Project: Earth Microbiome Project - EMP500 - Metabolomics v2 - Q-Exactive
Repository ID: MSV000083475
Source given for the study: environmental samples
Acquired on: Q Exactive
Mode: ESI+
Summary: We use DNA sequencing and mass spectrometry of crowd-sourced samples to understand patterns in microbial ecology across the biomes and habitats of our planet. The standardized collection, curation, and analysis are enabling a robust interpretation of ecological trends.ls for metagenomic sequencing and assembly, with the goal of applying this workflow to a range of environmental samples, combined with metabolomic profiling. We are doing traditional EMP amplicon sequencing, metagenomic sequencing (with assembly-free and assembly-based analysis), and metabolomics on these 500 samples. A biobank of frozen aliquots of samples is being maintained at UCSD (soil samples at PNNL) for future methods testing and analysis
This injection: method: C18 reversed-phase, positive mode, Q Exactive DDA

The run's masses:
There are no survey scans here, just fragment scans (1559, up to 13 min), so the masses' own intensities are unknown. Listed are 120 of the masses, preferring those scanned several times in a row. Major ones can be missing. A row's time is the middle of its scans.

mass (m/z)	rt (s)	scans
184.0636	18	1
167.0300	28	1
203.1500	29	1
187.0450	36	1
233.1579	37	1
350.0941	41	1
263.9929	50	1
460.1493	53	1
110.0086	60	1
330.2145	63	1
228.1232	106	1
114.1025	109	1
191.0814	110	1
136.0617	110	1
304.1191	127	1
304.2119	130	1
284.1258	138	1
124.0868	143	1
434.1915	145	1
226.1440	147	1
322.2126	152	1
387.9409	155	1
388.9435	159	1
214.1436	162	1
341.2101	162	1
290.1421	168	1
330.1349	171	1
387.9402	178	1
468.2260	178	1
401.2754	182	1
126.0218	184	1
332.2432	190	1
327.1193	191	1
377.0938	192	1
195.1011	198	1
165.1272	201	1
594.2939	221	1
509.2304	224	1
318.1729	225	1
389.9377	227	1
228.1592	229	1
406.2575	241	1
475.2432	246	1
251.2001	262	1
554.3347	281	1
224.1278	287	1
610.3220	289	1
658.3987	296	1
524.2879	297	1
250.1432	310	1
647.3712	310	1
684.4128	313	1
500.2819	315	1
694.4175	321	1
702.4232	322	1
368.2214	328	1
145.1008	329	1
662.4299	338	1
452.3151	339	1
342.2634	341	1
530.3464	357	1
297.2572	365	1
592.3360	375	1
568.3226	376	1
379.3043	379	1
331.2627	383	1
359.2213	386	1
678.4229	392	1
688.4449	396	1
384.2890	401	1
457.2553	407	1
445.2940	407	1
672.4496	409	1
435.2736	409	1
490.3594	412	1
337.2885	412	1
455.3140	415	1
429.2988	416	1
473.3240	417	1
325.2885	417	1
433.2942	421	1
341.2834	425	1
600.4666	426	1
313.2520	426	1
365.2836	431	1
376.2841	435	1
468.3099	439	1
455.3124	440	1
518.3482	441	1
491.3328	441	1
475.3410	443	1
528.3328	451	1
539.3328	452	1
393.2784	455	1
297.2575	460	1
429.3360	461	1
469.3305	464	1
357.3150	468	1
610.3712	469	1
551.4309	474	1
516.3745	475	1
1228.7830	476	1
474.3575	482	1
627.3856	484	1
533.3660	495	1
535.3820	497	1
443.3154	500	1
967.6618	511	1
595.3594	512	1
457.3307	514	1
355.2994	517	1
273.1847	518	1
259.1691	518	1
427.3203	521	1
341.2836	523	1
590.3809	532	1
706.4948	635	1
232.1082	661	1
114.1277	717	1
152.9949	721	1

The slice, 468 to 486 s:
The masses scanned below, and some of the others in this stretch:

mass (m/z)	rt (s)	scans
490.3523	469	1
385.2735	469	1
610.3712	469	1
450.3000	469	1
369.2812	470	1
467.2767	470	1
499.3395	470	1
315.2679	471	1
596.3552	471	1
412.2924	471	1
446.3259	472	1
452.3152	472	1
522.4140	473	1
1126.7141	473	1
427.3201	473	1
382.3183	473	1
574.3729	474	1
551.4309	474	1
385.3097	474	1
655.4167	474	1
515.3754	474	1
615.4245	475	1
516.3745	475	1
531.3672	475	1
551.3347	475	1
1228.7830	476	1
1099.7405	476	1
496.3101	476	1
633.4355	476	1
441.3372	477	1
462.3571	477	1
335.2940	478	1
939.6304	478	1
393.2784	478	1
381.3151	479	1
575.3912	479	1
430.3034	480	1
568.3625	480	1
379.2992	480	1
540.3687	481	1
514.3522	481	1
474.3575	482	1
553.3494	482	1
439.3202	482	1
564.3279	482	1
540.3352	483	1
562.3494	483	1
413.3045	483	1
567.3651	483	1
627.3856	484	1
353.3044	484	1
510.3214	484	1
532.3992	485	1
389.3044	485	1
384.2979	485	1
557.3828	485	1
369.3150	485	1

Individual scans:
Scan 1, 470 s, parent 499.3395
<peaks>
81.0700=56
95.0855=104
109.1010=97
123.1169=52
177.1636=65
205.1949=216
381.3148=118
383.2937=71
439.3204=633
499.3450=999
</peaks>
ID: By mass alone: 109.1010 C8H13+, 95.0855 C7H11+, 81.0700 C6H9+. Formula candidates: C31H47O5+ 0.29. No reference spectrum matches. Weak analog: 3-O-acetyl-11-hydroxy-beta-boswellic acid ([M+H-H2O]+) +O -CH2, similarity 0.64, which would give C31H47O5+.

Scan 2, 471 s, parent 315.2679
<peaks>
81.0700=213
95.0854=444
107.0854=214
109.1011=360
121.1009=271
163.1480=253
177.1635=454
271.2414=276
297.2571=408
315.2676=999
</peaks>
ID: The ion is C22H35O+. Likely class: Steroids and steroid derivatives.
Fragment ions:
- m/z 81.0700 C6H9+
- m/z 95.0854 C7H11+
- m/z 107.0854 C8H11+
- m/z 109.1011 C8H13+
- m/z 163.1480 C12H19+
- m/z 177.1635 C13H21+
- m/z 271.2414 C20H31+ (C2H4O lost)
- m/z 297.2571 C22H33+ (H2O lost)
- m/z 315.2676 C22H35O+ (precursor)
Candidates, with the chance of each:
- Ganaxolone, CC(=O)C1CCC2C3CCC4CC(C)(O)CCC4(C)C3CCC12C as [M+H-H2O]+ (0.22)
- CC(=O)C1CCC2C3CC=C4CC(C)CCC4(C)C3CCC12C as [M+H]+ (0.19)
- CC(=O)C1CCC2C1(C)CCC1C3(C)CCC(O)CC3CCC12C as [M+H-H2O]+ (0.07)
- CC=C1CCC2C3CCC4CC(C)(O)CCC4(C)C3CC(O)C12C as [M+H-H2O]+ (0.07)
- CC(CO)C1CCC2C3CC=C4CC(O)CCC4(C)C3CCC12C as [M+H-H2O]+ (0.07)
- something else (0.38)

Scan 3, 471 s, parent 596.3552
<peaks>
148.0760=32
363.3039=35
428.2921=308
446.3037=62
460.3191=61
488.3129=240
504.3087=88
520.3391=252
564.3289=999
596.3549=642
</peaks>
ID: Ion C33H51NNaO7+, likely [M+Na]+ of C33H51NO7; structure open.
Fragment ions:
- m/z 428.2921 C28H39NNaO+
- m/z 488.3129 C30H43NNaO3+
- m/z 520.3391 C31H47NNaO4+ (C2H4O3 lost)
- m/z 564.3289 C32H47NNaO6+ (CH4O lost)
- m/z 596.3549 C33H51NNaO7+ (precursor)

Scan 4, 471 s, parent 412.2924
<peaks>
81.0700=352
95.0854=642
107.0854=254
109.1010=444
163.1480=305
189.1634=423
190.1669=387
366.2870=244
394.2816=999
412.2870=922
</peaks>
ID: Mass differences fit H2O to 394.2816, CH2O2 to 366.2870. By mass alone: 163.1480 C12H19+, 109.1010 C8H13+, 107.0854 C8H11+, 95.0854 C7H11+, 81.0700 C6H9+. Formula: undetermined. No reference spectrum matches.

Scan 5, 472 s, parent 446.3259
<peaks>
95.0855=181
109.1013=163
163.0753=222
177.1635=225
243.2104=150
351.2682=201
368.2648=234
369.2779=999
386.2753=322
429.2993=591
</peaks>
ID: Ion C27H44NO4+, likely [M+NH4]+ of C27H40O4; structure open.
Fragment ions:
- m/z 95.0855 C7H11+
- m/z 109.1013 C8H13+
- m/z 163.0753 C10H11O2+
- m/z 177.1635 C13H21+
- m/z 243.2104 C18H27+
- m/z 351.2682 C25H35O+
- m/z 369.2779 C25H37O2+ (C2H7NO2 lost)
- m/z 429.2993 C27H41O4+ (NH3 lost)
Candidates for C27H40O4 [M+NH4]+, with the chance of each:
- CC(=O)OC1CC2C3(C)CCCC(C)(C)C3CCC2(C)C2CC=C(C=O)C(C=O)C12C (0.13)
- something else (0.87)

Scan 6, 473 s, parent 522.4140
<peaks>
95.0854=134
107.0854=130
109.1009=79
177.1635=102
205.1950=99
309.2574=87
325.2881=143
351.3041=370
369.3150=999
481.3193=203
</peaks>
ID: Ion C31H56NO5+, likely [M+NH4]+ of C31H52O5; structure open. Some main peaks are unassigned, so the spectrum may be mixed.

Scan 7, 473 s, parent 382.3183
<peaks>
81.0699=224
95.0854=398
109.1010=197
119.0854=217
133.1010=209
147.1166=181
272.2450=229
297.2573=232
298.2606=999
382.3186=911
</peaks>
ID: Tentative composition C27H41O+. The selected precursor is its M+1 isotope peak.

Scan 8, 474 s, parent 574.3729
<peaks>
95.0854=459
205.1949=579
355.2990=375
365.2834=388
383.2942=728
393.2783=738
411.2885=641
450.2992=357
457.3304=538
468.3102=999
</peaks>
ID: Comes out with scan 3, and together they fit one molecule, C33H51NO7, as [M+Na]+ there and [M+H]+ here. The ion is then C33H52NO7+.
Fragment ions:
- m/z 95.0854 C7H11+
- m/z 205.1949 C15H25+
- m/z 355.2990 C25H39O+
- m/z 365.2834 C26H37O+
- m/z 383.2942 C26H39O2+
- m/z 393.2783 C27H37O2+
- m/z 411.2885 C27H39O3+
- m/z 457.3304 C29H45O4+
- m/z 468.3102 C29H42NO4+

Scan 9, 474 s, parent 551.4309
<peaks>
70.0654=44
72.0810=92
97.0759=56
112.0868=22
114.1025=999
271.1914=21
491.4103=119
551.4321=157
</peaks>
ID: Mass differences fit C2H4O2 to 491.4103. By mass alone: 114.1025 C5H12N3+, 97.0759 C5H9N2+, 72.0810 C4H10N+. Formula candidates: C34H55N4O2+ 0.15. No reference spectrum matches.

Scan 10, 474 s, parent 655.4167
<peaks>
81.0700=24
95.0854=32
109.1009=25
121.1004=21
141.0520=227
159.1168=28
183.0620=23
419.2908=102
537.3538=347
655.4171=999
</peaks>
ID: Ion C37H60NaO8+, likely [M+Na]+ of C37H60O8; structure open. Likely class: Prenol lipids.
Fragment ions:
- m/z 81.0700 C6H9+
- m/z 95.0854 C7H11+
- m/z 109.1009 C8H13+
- m/z 141.0520 C5H10NaO3+
- m/z 159.1168 C12H15+
- m/z 183.0620 C7H12NaO4+
- m/z 419.2908 C27H40NaO2+
- m/z 537.3538 C32H50NaO5+
- m/z 655.4171 C37H60NaO8+ (precursor)

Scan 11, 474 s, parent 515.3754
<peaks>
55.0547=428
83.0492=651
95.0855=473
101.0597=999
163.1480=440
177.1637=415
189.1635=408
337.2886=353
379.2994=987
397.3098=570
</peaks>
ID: The ion is C32H51O5+.
Fragment ions:
- m/z 55.0547 C4H7+
- m/z 83.0492 C5H7O+
- m/z 95.0855 C7H11+
- m/z 101.0597 C5H9O2+
- m/z 163.1480 C12H19+
- m/z 177.1637 C13H21+
- m/z 189.1635 C14H21+
- m/z 337.2886 C25H37+
- m/z 379.2994 C27H39O+
- m/z 397.3098 C27H41O2+

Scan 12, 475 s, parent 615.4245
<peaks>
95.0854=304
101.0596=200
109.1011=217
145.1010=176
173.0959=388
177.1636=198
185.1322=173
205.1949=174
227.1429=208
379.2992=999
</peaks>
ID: Ion C37H59O7+, likely [M+H]+ of C37H58O7; structure open. Likely class: Prenol lipids.
Fragment ions:
- m/z 95.0854 C7H11+
- m/z 101.0596 C5H9O2+
- m/z 109.1011 C8H13+
- m/z 145.1010 C11H13+
- m/z 173.0959 C12H13O+
- m/z 177.1636 C13H21+
- m/z 185.1322 C14H17+
- m/z 205.1949 C15H25+
- m/z 227.1429 C16H19O+
- m/z 379.2992 C27H39O+

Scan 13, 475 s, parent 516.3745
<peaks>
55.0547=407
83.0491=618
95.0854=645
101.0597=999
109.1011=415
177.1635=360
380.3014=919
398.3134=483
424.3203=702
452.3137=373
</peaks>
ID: Tentative composition C32H51O5+. The selected precursor is its M+1 isotope peak.

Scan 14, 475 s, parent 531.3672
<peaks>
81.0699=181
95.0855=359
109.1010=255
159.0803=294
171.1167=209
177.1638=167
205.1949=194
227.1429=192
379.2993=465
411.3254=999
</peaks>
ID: The ion is C32H51O6+.
Fragment ions:
- m/z 81.0699 C6H9+
- m/z 95.0855 C7H11+
- m/z 109.1010 C8H13+
- m/z 159.0803 C11H11O+
- m/z 171.1167 C13H15+
- m/z 177.1638 C13H21+
- m/z 205.1949 C15H25+
- m/z 227.1429 C16H19O+
- m/z 379.2993 C27H39O+
- m/z 411.3254 C28H43O2+

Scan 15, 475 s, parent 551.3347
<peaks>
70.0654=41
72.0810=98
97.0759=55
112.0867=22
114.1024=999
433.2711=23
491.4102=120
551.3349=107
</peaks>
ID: By mass alone: 114.1024 C5H12N3+, 97.0759 C5H9N2+, 72.0810 C4H10N+. Formula: undetermined. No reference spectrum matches.

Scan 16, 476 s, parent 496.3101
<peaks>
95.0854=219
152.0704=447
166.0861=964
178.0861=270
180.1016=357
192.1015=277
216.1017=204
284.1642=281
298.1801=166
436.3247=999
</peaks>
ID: By mass alone: 152.0704 C8H10NO2+, 95.0854 C7H11+. Formula candidates: C23H46NO10+ 0.32. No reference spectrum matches.

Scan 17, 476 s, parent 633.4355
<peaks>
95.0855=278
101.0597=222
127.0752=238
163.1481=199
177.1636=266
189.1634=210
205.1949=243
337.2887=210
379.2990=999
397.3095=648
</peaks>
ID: Appears at about the same time as scan 10, and together they fit one molecule, C37H60O8, as [M+Na]+ there and [M+H]+ here. That would make the ion C37H61O8+.
Fragment ions:
- m/z 95.0855 C7H11+
- m/z 101.0597 C5H9O2+
- m/z 127.0752 C7H11O2+
- m/z 163.1481 C12H19+
- m/z 177.1636 C13H21+
- m/z 189.1634 C14H21+
- m/z 205.1949 C15H25+
- m/z 337.2887 C25H37+
- m/z 379.2990 C27H39O+
- m/z 397.3095 C27H41O2+

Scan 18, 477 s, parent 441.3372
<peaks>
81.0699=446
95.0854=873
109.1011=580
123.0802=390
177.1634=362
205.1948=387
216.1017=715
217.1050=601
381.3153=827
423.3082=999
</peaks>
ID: The ion is C29H45O3+.
Fragment ions:
- m/z 81.0699 C6H9+
- m/z 95.0854 C7H11+
- m/z 109.1011 C8H13+
- m/z 123.0802 C8H11O+
- m/z 177.1634 C13H21+
- m/z 205.1948 C15H25+
- m/z 381.3153 C27H41O+ (C2H4O2 lost)

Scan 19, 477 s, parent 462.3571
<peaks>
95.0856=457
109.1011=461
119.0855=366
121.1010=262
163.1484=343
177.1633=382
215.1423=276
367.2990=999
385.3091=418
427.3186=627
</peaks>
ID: The ion is C28H48NO4+.
Fragment ions:
- m/z 95.0856 C7H11+
- m/z 109.1011 C8H13+
- m/z 119.0855 C9H11+
- m/z 163.1484 C12H19+
- m/z 177.1633 C13H21+
- m/z 215.1423 C15H19O+
- m/z 367.2990 C26H39O+
- m/z 385.3091 C26H41O2+ (C2H7NO2 lost)
- m/z 427.3186 C28H43O3+ (H2O + NH3 lost)

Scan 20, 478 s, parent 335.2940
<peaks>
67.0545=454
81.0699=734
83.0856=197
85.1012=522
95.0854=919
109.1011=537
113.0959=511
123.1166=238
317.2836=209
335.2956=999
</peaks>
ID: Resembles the [M+H-H2O]+ spectrum of FA 20:2;O (m/z 307.2632); the precursor differs by +C2H4. Ion formula C22H39O2+. Likely change: C2H4 more (chain two carbons longer, or two methyls). The formula is firmer than the structure.
Fragment ions:
- m/z 67.0545 C5H7+
- m/z 81.0699 C6H9+
- m/z 83.0856 C6H11+
- m/z 85.1012 C6H13+
- m/z 95.0854 C7H11+
- m/z 109.1011 C8H13+
- m/z 113.0959 C7H13O+
- m/z 317.2836 C22H37O+ (H2O lost)
- m/z 335.2956 C22H39O2+ (precursor)

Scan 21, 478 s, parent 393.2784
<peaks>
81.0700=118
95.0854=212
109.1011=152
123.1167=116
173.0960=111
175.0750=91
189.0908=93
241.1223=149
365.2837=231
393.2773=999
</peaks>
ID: The ion is C27H37O2+.
Fragment ions:
- m/z 81.0700 C6H9+
- m/z 95.0854 C7H11+
- m/z 109.1011 C8H13+
- m/z 173.0960 C12H13O+
- m/z 175.0750 C11H11O2+
- m/z 189.0908 C12H13O2+
- m/z 241.1223 C16H17O2+
- m/z 365.2837 C26H37O+ (CO lost)
- m/z 393.2773 C27H37O2+ (precursor)

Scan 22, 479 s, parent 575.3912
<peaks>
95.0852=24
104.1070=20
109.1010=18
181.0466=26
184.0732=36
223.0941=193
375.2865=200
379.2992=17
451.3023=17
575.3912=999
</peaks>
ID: By mass alone: 109.1010 C8H13+, 104.1070 C5H14NO+, 95.0852 C7H11+. Formula: undetermined. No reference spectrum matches.

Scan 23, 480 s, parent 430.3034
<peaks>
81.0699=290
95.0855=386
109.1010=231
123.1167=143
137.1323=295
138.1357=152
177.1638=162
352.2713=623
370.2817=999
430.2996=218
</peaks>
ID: Mass differences fit C2H4O2 to 370.2817. By mass alone: 137.1323 C10H17+, 109.1010 C8H13+, 95.0855 C7H11+, 81.0699 C6H9+. Formula: undetermined. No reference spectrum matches.

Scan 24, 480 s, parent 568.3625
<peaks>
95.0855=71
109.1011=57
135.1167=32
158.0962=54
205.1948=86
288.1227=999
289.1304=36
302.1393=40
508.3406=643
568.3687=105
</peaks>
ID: Ion C34H50NO6+, likely [M+H]+ of C34H49NO6; structure open.
Fragment ions:
- m/z 95.0855 C7H11+
- m/z 109.1011 C8H13+
- m/z 158.0962 C11H12N+
- m/z 205.1948 C15H25+
- m/z 288.1227 C16H18NO4+
- m/z 508.3406 C32H46NO4+ (C2H4O2 lost)
- m/z 568.3687 C34H50NO6+ (precursor)

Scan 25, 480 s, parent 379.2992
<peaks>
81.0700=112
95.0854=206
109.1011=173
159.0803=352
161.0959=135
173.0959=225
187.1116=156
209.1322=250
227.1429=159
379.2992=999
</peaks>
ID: Tentative composition C27H39O+.
Fragment ions:
- m/z 81.0700 C6H9+
- m/z 95.0854 C7H11+
- m/z 109.1011 C8H13+
- m/z 159.0803 C11H11O+
- m/z 161.0959 C11H13O+
- m/z 173.0959 C12H13O+
- m/z 187.1116 C13H15O+
- m/z 209.1322 C16H17+
- m/z 227.1429 C16H19O+
- m/z 379.2992 C27H39O+ (precursor)

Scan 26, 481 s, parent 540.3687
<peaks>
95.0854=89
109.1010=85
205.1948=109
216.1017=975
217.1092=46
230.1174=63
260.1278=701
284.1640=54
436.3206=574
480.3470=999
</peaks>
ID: Ion C33H50NO5+, likely [M+H]+ of C33H49NO5; structure open.
Fragment ions:
- m/z 95.0854 C7H11+
- m/z 109.1010 C8H13+
- m/z 205.1948 C15H25+
- m/z 216.1017 C13H14NO2+
- m/z 230.1174 C14H16NO2+
- m/z 260.1278 C15H18NO3+
- m/z 284.1640 C18H22NO2+
- m/z 436.3206 C29H42NO2+
- m/z 480.3470 C31H46NO3+ (C2H4O2 lost)

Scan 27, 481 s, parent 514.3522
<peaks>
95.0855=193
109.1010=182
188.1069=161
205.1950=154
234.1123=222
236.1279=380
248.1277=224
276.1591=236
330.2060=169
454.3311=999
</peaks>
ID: The ion is C31H48NO5+.
Fragment ions:
- m/z 95.0855 C7H11+
- m/z 109.1010 C8H13+
- m/z 188.1069 C12H14NO+
- m/z 205.1950 C15H25+
- m/z 234.1123 C13H16NO3+
- m/z 236.1279 C13H18NO3+
- m/z 248.1277 C14H18NO3+
- m/z 276.1591 C16H22NO3+
- m/z 330.2060 C20H28NO3+
- m/z 454.3311 C29H44NO3+ (C2H4O2 lost)

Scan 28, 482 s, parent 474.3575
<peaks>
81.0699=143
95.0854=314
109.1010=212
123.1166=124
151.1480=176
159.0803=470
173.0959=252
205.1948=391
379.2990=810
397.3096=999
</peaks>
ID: The ion is C29H48NO4+.
Fragment ions:
- m/z 81.0699 C6H9+
- m/z 95.0854 C7H11+
- m/z 109.1010 C8H13+
- m/z 151.1480 C11H19+
- m/z 159.0803 C11H11O+
- m/z 173.0959 C12H13O+
- m/z 205.1948 C15H25+
- m/z 379.2990 C27H39O+
- m/z 397.3096 C27H41O2+ (C2H7NO2 lost)

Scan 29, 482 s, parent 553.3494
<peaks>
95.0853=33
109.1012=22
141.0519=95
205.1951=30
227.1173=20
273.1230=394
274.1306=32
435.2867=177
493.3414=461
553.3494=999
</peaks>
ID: Ion C32H50NaO6+, likely [M+Na]+ of C32H50O6; structure open.

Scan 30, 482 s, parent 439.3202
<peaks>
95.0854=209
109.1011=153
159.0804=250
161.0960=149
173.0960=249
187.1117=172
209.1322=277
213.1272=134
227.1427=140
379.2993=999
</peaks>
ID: The ion is C29H43O3+.
Fragment ions:
- m/z 95.0854 C7H11+
- m/z 109.1011 C8H13+
- m/z 159.0804 C11H11O+
- m/z 161.0960 C11H13O+
- m/z 173.0960 C12H13O+
- m/z 187.1117 C13H15O+
- m/z 209.1322 C16H17+
- m/z 213.1272 C15H17O+
- m/z 227.1427 C16H19O+
- m/z 379.2993 C27H39O+ (C2H4O2 lost)

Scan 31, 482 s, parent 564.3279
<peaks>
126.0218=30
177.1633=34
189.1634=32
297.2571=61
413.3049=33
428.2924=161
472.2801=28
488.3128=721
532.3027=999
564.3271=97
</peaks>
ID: Mass differences fit CH4O to 532.3027. Formula candidates: C27H51NO9P+ 0.32; C29H46N3O8+ 0.32. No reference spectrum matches.

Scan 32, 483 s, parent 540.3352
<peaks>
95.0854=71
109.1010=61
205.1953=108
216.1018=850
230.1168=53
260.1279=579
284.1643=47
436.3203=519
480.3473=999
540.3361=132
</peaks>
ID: By mass alone: 109.1010 C8H13+, 95.0854 C7H11+. Formula: undetermined. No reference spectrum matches.

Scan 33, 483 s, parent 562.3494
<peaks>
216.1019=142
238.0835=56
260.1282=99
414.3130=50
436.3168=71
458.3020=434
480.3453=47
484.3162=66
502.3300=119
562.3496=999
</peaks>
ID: Elutes with scan 26, and together they fit one molecule, C33H49NO5, as [M+H]+ there and [M+Na]+ here. So this ion is probably C33H49NNaO5+.
Fragment ions:
- m/z 216.1019 C13H14NO2+
- m/z 238.0835 C13H13NNaO2+
- m/z 260.1282 C15H18NO3+
- m/z 414.3130 C28H41NNa+
- m/z 436.3168 C27H43NNaO2+
- m/z 458.3020 C29H41NNaO2+
- m/z 484.3162 C31H43NNaO2+ (C2H6O3 lost)
- m/z 562.3496 C33H49NNaO5+ (precursor)

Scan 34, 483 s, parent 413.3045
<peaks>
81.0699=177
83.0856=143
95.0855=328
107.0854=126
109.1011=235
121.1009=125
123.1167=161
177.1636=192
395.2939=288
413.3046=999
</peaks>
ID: The ion is C27H41O3+. Possibly formed in the source.
Fragment ions:
- m/z 81.0699 C6H9+
- m/z 83.0856 C6H11+
- m/z 95.0855 C7H11+
- m/z 107.0854 C8H11+
- m/z 109.1011 C8H13+
- m/z 177.1636 C13H21+
- m/z 395.2939 C27H39O2+ (H2O lost)
- m/z 413.3046 C27H41O3+ (precursor)

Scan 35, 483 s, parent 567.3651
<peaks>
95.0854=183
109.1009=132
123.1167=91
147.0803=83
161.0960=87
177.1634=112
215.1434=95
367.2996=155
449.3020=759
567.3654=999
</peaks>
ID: Ion C33H52NaO6+, likely [M+Na]+ of C33H52O6; structure open.
Fragment ions:
- m/z 95.0854 C7H11+
- m/z 109.1009 C8H13+
- m/z 147.0803 C10H11O+
- m/z 161.0960 C11H13O+
- m/z 177.1634 C13H21+
- m/z 215.1434 C15H19O+
- m/z 367.2996 C26H39O+
- m/z 449.3020 C28H42NaO3+
- m/z 567.3654 C33H52NaO6+ (precursor)

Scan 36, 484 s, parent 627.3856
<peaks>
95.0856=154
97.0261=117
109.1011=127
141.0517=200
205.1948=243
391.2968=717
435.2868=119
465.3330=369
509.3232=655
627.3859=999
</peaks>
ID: Ion C35H56NaO8+, likely [M+Na]+ of C35H56O8; structure open. Likely class: Steroids and steroid derivatives.
Fragment ions:
- m/z 95.0856 C7H11+
- m/z 97.0261 C3H6NaO2+
- m/z 109.1011 C8H13+
- m/z 141.0517 C5H10NaO3+
- m/z 205.1948 C15H25+
- m/z 391.2968 C26H40NaO+
- m/z 435.2868 C27H40NaO3+
- m/z 465.3330 C29H46NaO3+
- m/z 509.3232 C30H46NaO5+
- m/z 627.3859 C35H56NaO8+ (precursor)

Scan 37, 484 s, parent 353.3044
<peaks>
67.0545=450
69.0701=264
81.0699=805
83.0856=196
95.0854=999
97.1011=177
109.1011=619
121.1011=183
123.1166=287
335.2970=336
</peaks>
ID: Level 3: related to FA 18:2;O, with +C4H8 (+56.0626 Da). Ion C22H41O3+, neutral C22H40O3. Probably C4H8 more (longer chain); the site is not known. The scaffold is a hypothesis.
Fragment ions:
- m/z 67.0545 C5H7+
- m/z 69.0701 C5H9+
- m/z 81.0699 C6H9+
- m/z 83.0856 C6H11+
- m/z 95.0854 C7H11+
- m/z 97.1011 C7H13+
- m/z 109.1011 C8H13+

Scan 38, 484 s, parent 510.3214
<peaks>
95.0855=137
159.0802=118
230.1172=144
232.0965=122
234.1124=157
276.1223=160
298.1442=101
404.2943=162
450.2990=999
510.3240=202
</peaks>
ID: The ion is C31H44NO5+.
Fragment ions:
- m/z 95.0855 C7H11+
- m/z 159.0802 C11H11O+
- m/z 230.1172 C14H16NO2+
- m/z 232.0965 C13H14NO3+
- m/z 234.1124 C13H16NO3+
- m/z 276.1223 C15H18NO4+
- m/z 298.1442 C18H20NO3+
- m/z 404.2943 C28H38NO+
- m/z 450.2990 C29H40NO3+ (C2H4O2 lost)
- m/z 510.3240 C31H44NO5+ (precursor)

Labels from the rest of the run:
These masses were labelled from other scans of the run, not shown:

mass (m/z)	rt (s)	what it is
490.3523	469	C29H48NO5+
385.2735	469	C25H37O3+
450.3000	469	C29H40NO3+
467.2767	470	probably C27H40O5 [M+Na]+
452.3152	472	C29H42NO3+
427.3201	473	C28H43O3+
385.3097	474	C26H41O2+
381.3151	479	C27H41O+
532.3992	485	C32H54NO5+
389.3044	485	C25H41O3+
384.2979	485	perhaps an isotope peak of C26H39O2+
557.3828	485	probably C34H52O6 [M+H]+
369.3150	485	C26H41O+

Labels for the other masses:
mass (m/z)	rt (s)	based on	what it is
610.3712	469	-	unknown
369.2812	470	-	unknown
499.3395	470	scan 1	unknown
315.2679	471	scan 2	C22H35O+
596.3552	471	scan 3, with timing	probably [M+Na]+ of the molecule that gives 574.3729 (C33H51NO7)
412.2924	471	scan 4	unknown
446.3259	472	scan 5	probably C27H40O4 [M+NH4]+
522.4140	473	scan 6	probably C31H52O5 [M+NH4]+ (the spectrum may be mixed)
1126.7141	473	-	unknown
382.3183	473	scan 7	perhaps an isotope peak of C27H41O+
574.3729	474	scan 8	probably C33H51NO7 [M+H]+
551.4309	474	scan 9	unknown
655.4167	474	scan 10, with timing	probably [M+Na]+ of the molecule that gives 633.4355 (C37H60O8)
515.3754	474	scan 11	C32H51O5+
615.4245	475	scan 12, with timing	probably [M+H-H2O]+ of the molecule that gives 633.4355 (C37H60O8)
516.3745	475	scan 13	perhaps an isotope peak of C32H51O5+
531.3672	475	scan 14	C32H51O6+
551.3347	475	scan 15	unknown
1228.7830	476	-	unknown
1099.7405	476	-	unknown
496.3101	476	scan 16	unknown
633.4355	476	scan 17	probably C37H60O8 [M+H]+
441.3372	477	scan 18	C29H45O3+
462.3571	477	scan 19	C28H48NO4+
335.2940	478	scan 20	C22H39O2+
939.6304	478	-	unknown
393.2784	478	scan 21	C27H37O2+
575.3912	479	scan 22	unknown
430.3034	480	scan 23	unknown
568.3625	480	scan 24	probably C34H49NO6 [M+H]+
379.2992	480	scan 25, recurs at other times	tentatively C27H39O+ (perhaps background, or a peak's tail)
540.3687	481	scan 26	probably C33H49NO5 [M+H]+
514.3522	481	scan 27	C31H48NO5+
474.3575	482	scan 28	C29H48NO4+
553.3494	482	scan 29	probably C32H50O6 [M+Na]+
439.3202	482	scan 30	C29H43O3+
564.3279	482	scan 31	unknown
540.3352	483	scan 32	unknown
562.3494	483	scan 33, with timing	probably [M+Na]+ of the molecule that gives 540.3687 (C33H49NO5)
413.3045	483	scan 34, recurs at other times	C27H41O3+ (perhaps background, or a peak's tail)
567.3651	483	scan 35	probably C33H52O6 [M+Na]+
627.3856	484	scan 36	probably C35H56O8 [M+Na]+
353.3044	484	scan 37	C22H41O3+
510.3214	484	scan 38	C31H44NO5+

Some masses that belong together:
- At 474 s, 2 masses probably come from one molecule, C33H51NO7: 574.3729 [M+H]+ and 596.3552 [M+Na]+.
- At 476 s, 3 masses probably come from one molecule, C37H60O8: 633.4355 [M+H]+, 655.4167 [M+Na]+ and 615.4245 [M+H-H2O]+.
- At 481 s, 2 masses probably come from one molecule, C33H49NO5: 540.3687 [M+H]+ and 562.3494 [M+Na]+.